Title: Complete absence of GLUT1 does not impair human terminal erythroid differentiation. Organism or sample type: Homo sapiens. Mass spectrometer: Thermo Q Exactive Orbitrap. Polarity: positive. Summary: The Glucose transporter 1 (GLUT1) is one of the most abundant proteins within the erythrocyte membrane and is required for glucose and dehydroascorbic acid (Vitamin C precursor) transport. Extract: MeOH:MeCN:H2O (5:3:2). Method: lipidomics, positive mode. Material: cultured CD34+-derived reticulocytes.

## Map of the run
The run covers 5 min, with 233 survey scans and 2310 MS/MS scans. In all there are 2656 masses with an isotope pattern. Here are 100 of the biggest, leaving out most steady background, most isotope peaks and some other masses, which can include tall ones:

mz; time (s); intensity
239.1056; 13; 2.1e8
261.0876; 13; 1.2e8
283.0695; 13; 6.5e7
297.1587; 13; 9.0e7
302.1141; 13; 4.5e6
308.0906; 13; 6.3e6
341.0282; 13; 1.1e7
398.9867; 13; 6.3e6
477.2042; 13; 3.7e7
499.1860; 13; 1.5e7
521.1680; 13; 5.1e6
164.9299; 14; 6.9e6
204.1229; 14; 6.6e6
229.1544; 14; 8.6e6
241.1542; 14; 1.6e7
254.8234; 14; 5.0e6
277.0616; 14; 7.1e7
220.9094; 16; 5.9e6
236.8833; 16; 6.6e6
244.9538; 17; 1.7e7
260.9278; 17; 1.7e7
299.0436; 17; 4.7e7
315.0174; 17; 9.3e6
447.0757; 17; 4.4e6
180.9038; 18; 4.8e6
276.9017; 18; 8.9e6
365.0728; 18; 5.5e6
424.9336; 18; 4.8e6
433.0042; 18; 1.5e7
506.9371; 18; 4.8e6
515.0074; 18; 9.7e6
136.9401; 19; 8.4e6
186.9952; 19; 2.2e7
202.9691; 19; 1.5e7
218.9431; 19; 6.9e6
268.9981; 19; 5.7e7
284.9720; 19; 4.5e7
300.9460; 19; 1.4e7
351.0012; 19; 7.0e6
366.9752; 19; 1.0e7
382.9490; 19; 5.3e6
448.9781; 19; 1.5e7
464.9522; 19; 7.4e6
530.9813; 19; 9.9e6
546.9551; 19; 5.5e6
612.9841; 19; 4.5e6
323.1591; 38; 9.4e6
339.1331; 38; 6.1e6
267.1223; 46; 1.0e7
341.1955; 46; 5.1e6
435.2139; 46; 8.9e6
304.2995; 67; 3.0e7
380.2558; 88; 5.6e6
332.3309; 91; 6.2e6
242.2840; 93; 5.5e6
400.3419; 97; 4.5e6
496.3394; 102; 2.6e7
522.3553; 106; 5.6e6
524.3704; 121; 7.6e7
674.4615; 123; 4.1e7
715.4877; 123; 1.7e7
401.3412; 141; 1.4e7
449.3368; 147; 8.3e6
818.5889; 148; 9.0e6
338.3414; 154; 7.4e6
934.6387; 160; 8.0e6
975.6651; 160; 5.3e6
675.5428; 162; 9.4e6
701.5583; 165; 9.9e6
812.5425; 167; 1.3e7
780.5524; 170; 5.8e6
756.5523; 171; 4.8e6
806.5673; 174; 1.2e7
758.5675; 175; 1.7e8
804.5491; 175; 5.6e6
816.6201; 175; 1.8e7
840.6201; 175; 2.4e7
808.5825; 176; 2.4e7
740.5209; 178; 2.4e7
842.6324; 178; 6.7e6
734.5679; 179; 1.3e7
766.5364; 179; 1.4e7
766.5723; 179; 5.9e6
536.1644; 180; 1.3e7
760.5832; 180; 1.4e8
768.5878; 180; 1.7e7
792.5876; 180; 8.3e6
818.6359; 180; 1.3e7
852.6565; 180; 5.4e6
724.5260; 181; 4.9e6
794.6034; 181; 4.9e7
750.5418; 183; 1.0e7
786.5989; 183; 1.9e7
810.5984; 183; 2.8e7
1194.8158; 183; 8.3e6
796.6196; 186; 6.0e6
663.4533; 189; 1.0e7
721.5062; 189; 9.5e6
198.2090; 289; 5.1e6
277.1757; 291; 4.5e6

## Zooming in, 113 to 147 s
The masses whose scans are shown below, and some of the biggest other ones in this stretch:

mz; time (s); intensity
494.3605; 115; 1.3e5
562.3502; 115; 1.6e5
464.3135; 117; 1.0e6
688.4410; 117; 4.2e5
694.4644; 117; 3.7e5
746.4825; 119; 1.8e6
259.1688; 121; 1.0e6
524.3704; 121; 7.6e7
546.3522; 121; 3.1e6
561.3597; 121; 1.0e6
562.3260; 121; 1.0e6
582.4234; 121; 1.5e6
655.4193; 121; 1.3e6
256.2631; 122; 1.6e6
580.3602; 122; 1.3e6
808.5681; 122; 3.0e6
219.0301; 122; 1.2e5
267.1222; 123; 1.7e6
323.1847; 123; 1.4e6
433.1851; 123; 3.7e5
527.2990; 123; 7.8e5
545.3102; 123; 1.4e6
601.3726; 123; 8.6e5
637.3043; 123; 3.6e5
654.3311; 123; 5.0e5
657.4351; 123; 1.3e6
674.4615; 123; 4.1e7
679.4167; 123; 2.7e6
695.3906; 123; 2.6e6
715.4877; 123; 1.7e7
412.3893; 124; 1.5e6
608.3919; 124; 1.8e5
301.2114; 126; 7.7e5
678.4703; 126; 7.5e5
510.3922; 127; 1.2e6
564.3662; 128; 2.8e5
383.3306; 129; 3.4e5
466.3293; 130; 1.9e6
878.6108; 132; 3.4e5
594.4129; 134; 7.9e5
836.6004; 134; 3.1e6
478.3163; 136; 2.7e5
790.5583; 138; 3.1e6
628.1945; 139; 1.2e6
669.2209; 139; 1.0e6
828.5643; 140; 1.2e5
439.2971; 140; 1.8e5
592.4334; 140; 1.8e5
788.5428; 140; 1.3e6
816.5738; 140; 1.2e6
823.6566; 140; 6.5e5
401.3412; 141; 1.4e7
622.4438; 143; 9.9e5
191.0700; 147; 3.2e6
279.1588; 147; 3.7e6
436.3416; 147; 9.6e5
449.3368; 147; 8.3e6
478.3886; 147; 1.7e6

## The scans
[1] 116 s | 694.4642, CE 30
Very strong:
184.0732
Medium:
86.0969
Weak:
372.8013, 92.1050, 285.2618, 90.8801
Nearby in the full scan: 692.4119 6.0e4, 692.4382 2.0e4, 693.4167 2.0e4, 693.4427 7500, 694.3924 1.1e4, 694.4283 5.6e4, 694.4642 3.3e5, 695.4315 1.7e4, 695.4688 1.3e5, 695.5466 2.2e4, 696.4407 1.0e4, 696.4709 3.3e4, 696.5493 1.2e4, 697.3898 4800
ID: Probably PC 27:1;O2, C35H69NO10P, as [M]+. A better scan would help confirm this. (p = 0.87).
Peak assignments:
  184.0732 C5H15NO4P+
  86.0969 C5H12N+

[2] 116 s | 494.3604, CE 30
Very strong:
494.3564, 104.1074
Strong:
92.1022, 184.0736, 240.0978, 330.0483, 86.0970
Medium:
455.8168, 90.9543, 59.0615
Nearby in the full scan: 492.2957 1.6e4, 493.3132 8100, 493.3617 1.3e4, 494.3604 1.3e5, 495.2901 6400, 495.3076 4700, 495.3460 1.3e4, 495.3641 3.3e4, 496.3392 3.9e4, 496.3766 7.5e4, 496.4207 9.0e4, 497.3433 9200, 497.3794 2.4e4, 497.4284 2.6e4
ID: Unassigned.

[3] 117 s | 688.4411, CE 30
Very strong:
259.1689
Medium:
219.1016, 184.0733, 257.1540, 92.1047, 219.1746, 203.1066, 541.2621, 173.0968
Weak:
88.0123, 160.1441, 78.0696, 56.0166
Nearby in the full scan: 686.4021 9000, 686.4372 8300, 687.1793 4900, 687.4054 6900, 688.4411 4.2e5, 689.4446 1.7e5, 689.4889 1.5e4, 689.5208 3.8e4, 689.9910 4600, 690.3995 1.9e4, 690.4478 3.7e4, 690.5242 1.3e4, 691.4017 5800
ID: No confident match or formula.

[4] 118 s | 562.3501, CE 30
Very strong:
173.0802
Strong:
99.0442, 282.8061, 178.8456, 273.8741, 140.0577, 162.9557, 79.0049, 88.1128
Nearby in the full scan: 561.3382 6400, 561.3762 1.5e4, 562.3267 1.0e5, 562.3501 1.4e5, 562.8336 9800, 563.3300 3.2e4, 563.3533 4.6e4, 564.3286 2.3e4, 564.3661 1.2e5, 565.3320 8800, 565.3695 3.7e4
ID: The ion is C28H53NO8P+. Another ion of the same compound would help confirm this.

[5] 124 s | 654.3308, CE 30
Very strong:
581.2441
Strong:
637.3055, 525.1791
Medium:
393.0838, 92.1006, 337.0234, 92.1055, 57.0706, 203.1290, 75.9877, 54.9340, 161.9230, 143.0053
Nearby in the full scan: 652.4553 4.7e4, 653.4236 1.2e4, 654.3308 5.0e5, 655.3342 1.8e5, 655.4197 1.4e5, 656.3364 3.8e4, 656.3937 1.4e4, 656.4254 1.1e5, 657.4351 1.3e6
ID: [M+NH4]+ of C33H50O8P2; best candidate, uncertain: CC(C)(C)c1ccc(OP2(=O)OCC3(CO2)COP(=O)(Oc2ccc(C(C)(C)C)cc2C(C)(C)C)OC3)c(C(C)(C)C)c1. (p = 0.62).
Structure candidates for C33H50O8P2 [M+NH4]+, most likely first:
  CC(C)(C)c1ccc(OP2(=O)OCC3(CO2)COP(=O)(Oc2ccc(C(C)(C)C)cc2C(C)(C)C)OC3)c(C(C)(C)C)c1 (62%)
  something else (38%)
Peak assignments:
  637.3055 C33H51O8P2+ (loss of NH3)
  581.2441 C29H43O8P2+ (loss of C4H11N)
  203.1290 C10H19O4+
  57.0706 C4H9+

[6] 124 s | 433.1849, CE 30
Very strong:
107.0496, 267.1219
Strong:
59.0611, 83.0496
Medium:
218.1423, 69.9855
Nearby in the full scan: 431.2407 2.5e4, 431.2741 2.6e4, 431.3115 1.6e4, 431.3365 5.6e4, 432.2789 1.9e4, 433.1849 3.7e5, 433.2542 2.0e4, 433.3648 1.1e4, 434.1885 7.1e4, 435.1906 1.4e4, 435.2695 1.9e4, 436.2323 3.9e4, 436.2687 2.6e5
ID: Not annotated.

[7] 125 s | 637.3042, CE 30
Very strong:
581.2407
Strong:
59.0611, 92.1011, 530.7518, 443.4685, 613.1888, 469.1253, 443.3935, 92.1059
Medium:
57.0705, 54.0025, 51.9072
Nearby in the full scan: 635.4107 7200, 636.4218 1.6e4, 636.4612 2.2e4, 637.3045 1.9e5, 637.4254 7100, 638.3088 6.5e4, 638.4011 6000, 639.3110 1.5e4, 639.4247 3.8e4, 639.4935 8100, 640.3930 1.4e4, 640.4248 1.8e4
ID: Appears at about the same time as scan 5, and the two masses fit one molecule, C33H50O8P2, as [M+NH4]+ there and [M+H]+ here. That would make the ion C33H51O8P2+.

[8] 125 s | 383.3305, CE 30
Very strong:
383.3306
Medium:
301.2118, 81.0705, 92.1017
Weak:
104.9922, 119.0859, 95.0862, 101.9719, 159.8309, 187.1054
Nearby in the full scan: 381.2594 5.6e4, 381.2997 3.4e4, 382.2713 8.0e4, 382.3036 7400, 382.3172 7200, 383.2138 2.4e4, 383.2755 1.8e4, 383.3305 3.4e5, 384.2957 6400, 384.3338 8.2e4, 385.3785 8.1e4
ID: The ion is C27H43O+. A better scan would help confirm this.

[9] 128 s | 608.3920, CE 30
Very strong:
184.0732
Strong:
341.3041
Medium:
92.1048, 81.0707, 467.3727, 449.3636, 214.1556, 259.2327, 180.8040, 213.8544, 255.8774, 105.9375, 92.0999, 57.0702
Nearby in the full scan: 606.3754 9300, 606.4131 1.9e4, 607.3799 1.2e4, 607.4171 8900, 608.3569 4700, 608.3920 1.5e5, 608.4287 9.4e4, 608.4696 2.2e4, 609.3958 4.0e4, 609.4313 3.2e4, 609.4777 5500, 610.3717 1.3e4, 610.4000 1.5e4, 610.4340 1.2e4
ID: Tentative composition C30H59NO9P+. A better scan would help confirm this.

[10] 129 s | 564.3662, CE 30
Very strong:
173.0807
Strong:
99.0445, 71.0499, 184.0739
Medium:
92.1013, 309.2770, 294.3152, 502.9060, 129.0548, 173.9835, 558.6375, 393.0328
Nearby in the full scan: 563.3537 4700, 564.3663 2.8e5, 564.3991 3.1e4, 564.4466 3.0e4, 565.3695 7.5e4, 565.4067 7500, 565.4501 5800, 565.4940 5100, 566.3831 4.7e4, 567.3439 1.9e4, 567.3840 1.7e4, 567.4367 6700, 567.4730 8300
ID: Tentative composition C28H55NO8P+.
Peak assignments:
  184.0739 C5H15NO4P+
  173.0807 C8H13O4+
  129.0548 C6H9O3+
  99.0445 C5H7O2+
  71.0499 C4H7O+

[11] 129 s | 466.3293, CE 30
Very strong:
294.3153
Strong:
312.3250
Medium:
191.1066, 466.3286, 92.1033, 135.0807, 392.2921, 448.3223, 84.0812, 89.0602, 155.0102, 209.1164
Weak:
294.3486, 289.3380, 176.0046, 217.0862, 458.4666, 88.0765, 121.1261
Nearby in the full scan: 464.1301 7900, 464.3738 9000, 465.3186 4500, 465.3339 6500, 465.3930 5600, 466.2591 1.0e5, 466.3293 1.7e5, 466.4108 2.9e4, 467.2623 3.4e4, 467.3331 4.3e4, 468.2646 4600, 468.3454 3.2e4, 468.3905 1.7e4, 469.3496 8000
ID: The ion is C23H49NO6P+.

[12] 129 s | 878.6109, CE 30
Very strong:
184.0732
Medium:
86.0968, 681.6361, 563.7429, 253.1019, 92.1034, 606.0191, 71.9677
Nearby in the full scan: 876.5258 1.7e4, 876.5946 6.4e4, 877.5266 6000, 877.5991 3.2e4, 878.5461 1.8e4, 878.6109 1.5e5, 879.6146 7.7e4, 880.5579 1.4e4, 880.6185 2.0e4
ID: Tentative composition C46H89NO12P+. A better scan would help confirm this. (p = 0.72).
Structure candidates for C46H90NO13P [M+H-H2O]+, most likely first:
  CCCCCCCCCCCCCCCC(=O)OCC(COC1OC(COP(=O)([O-])OCC[N+](C)(C)C)C(O)C(O)C1O)OC(=O)CCCCCCCCCCCCCCC (26%)
  something else (74%)
Peak assignments:
  253.1019 C20H13+
  184.0732 C5H15NO4P+
  86.0968 C5H12N+

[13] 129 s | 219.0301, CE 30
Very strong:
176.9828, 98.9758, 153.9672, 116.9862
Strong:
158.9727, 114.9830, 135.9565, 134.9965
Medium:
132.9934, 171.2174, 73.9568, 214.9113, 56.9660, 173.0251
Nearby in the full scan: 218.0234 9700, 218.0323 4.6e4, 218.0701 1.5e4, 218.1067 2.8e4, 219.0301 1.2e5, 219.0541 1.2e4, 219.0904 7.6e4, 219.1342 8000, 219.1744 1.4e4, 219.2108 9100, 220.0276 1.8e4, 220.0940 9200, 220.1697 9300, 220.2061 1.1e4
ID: Reads as inorganic or metal-containing ion. (p = 0.80) The spectrum may be mixed.

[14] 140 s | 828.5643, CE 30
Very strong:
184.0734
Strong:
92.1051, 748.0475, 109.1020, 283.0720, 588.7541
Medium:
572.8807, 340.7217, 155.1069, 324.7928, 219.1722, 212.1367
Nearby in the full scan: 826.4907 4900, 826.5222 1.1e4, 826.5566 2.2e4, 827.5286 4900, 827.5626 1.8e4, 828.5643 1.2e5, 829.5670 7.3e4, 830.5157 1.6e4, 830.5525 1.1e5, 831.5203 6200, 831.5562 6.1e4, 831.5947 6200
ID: No annotation.

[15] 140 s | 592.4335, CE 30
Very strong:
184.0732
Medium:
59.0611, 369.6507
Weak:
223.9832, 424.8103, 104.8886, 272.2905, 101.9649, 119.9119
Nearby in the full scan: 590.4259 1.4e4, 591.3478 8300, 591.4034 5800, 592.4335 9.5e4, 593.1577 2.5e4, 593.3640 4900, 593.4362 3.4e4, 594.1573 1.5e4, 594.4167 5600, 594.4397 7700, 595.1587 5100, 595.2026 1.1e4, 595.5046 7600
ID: Probably PC O-23:1, C31H62NO7P, as [M+H]+. (p = 0.82).
Peak assignments:
  184.0732 C5H15NO4P+

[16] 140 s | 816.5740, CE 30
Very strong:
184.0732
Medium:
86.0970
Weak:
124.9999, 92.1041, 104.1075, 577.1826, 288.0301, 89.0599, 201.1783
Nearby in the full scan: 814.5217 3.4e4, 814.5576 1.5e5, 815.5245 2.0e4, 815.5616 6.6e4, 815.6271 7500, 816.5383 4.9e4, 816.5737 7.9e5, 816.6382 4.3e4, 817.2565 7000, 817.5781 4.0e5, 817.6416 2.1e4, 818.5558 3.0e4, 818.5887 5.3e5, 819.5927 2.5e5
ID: Tentative composition C44H83NO10P+. (p = 0.81). Class: Glycerophospholipids.
Peak assignments:
  184.0732 C5H15NO4P+
  86.0970 C5H12N+

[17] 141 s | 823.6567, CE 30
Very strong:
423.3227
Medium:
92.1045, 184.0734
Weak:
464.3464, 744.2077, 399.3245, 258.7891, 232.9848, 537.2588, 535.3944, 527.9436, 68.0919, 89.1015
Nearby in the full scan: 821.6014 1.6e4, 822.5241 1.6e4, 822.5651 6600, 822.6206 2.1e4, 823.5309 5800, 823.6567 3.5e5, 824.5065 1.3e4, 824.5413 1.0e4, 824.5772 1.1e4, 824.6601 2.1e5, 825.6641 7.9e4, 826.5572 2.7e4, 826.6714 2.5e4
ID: Tentative composition C54H88NaO4+.

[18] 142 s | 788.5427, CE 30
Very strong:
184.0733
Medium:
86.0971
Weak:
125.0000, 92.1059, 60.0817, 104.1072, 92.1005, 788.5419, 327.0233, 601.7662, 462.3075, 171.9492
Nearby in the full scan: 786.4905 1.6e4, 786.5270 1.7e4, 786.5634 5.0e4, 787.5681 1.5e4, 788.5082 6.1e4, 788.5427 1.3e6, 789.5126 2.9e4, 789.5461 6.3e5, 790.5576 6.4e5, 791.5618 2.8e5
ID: Probably PS 36:2, C42H78NO10P, as [M+H]+. (p = 0.84).
Peak assignments:
  788.5419 precursor
  184.0733 C5H15NO4P+
  86.0971 C5H12N+

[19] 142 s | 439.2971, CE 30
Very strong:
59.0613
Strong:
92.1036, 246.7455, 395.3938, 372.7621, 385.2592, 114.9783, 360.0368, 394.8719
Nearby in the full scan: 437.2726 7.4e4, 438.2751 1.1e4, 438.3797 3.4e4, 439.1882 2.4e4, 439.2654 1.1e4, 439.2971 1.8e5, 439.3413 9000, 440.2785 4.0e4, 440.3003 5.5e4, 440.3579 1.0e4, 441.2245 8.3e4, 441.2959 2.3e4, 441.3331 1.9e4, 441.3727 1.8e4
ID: The ion is C27H44KO2+. Another ion of the same compound would help confirm this. Some main peaks are unassigned, so the spectrum may be mixed.

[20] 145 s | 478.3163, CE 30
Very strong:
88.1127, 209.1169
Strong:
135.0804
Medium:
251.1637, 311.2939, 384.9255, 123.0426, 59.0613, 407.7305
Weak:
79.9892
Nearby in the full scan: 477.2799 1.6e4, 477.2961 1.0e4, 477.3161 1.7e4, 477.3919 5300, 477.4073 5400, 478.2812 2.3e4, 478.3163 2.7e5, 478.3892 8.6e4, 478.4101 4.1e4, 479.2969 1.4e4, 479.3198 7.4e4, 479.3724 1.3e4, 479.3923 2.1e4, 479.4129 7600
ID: Tentative composition C27H44NO6+. (p = 0.81).
Peak assignments:
  209.1169 C12H17O3+
  135.0804 C9H11O+

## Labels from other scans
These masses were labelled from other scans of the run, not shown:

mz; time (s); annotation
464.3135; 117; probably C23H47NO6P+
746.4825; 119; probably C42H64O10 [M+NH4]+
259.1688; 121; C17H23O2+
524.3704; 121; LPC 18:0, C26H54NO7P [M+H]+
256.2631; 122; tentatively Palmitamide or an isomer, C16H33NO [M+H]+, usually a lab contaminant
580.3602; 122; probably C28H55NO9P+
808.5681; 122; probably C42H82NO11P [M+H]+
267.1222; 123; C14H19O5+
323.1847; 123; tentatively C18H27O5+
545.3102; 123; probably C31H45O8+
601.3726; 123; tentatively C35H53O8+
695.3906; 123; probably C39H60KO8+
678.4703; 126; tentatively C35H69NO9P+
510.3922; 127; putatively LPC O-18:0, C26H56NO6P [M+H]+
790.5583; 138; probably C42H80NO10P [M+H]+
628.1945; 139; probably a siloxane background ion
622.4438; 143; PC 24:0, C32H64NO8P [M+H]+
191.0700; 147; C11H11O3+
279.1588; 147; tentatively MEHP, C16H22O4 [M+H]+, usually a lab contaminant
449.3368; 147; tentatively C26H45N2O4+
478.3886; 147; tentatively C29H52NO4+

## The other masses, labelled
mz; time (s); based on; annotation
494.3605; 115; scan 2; not assigned
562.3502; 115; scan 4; probably C28H53NO8P+
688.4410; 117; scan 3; not assigned
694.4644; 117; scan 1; likely PC 27:1;O2, C35H69NO10P [M]+
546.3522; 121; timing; probably [M+Na]+ of the molecule that gives 524.3704 (LPC 18:0)
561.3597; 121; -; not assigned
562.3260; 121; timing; probably [M+K]+ of the molecule that gives 524.3704 (LPC 18:0)
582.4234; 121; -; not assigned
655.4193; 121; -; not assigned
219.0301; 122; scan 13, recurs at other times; probably an inorganic or metal-containing ion (perhaps background, or a peak's tail)
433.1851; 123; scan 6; not assigned
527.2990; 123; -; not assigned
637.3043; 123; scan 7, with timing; probably [M+H]+ of the molecule that gives 654.3311 (C33H50O8P2), usually a lab contaminant
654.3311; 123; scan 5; tentatively CC(C)(C)c1ccc(OP2(=O)OCC3(CO2)COP(=O)(Oc2ccc(C(C)(C)C)cc2C(C)(C)C)OC3)c(C(C)(C)C)c1, C33H50O8P2 [M+NH4]+, usually a lab contaminant
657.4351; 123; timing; probably [M+H]+ of the molecule that gives 695.3906 (C39H60O8)
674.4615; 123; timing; probably [M+NH4]+ of the molecule that gives 695.3906 (C39H60O8)
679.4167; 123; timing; probably [M+Na]+ of the molecule that gives 695.3906 (C39H60O8)
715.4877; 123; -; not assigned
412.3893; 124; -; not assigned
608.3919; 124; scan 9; tentatively C30H59NO9P+
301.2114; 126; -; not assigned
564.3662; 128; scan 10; tentatively C28H55NO8P+
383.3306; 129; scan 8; probably C27H43O+
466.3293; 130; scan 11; probably C23H49NO6P+
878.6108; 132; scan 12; tentatively C46H89NO12P+
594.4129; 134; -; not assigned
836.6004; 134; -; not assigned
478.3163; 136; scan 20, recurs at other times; tentatively C27H44NO6+ (perhaps background, or a peak's tail)
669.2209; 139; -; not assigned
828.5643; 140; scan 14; not assigned
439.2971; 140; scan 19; probably C27H44KO2+ (the spectrum may be mixed), which with 401.3412 and 823.6566 fits [M+K]+ of C27H44O2
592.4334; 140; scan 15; likely PC O-23:1, C31H62NO7P [M+H]+
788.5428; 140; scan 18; likely PS 36:2, C42H78NO10P [M+H]+
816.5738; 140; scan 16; tentatively C44H83NO10P+
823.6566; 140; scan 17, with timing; probably [2M+Na]+ of the molecule that gives 439.2971 (C27H44O2)
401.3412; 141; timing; probably [M+H]+ of the molecule that gives 439.2971 (C27H44O2)
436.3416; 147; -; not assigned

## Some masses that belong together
- At 121 s, 3 masses probably come from one molecule, LPC 18:0 (C26H54NO7P): 524.3704 [M+H]+, 546.3522 [M+Na]+ and 562.3260 [M+K]+.
- At 123 s, 2 masses probably come from one molecule, tentatively CC(C)(C)c1ccc(OP2(=O)OCC3(CO2)COP(=O)(Oc2ccc(C(C)(C)C)cc2C(C)(C)C)OC3)c(C(C)(C)C)c1 (C33H50O8P2), usually a lab contaminant: 654.3311 [M+NH4]+ and 637.3043 [M+H]+.
- At 123 s, 4 masses probably come from one molecule, C39H60O8: 695.3906 [M+K]+, 657.4351 [M+H]+, 679.4167 [M+Na]+ and 674.4615 [M+NH4]+.
- At 140 s, 3 masses probably come from one molecule, C27H44O2: 439.2971 [M+K]+, 401.3412 [M+H]+ and 823.6566 [2M+Na]+.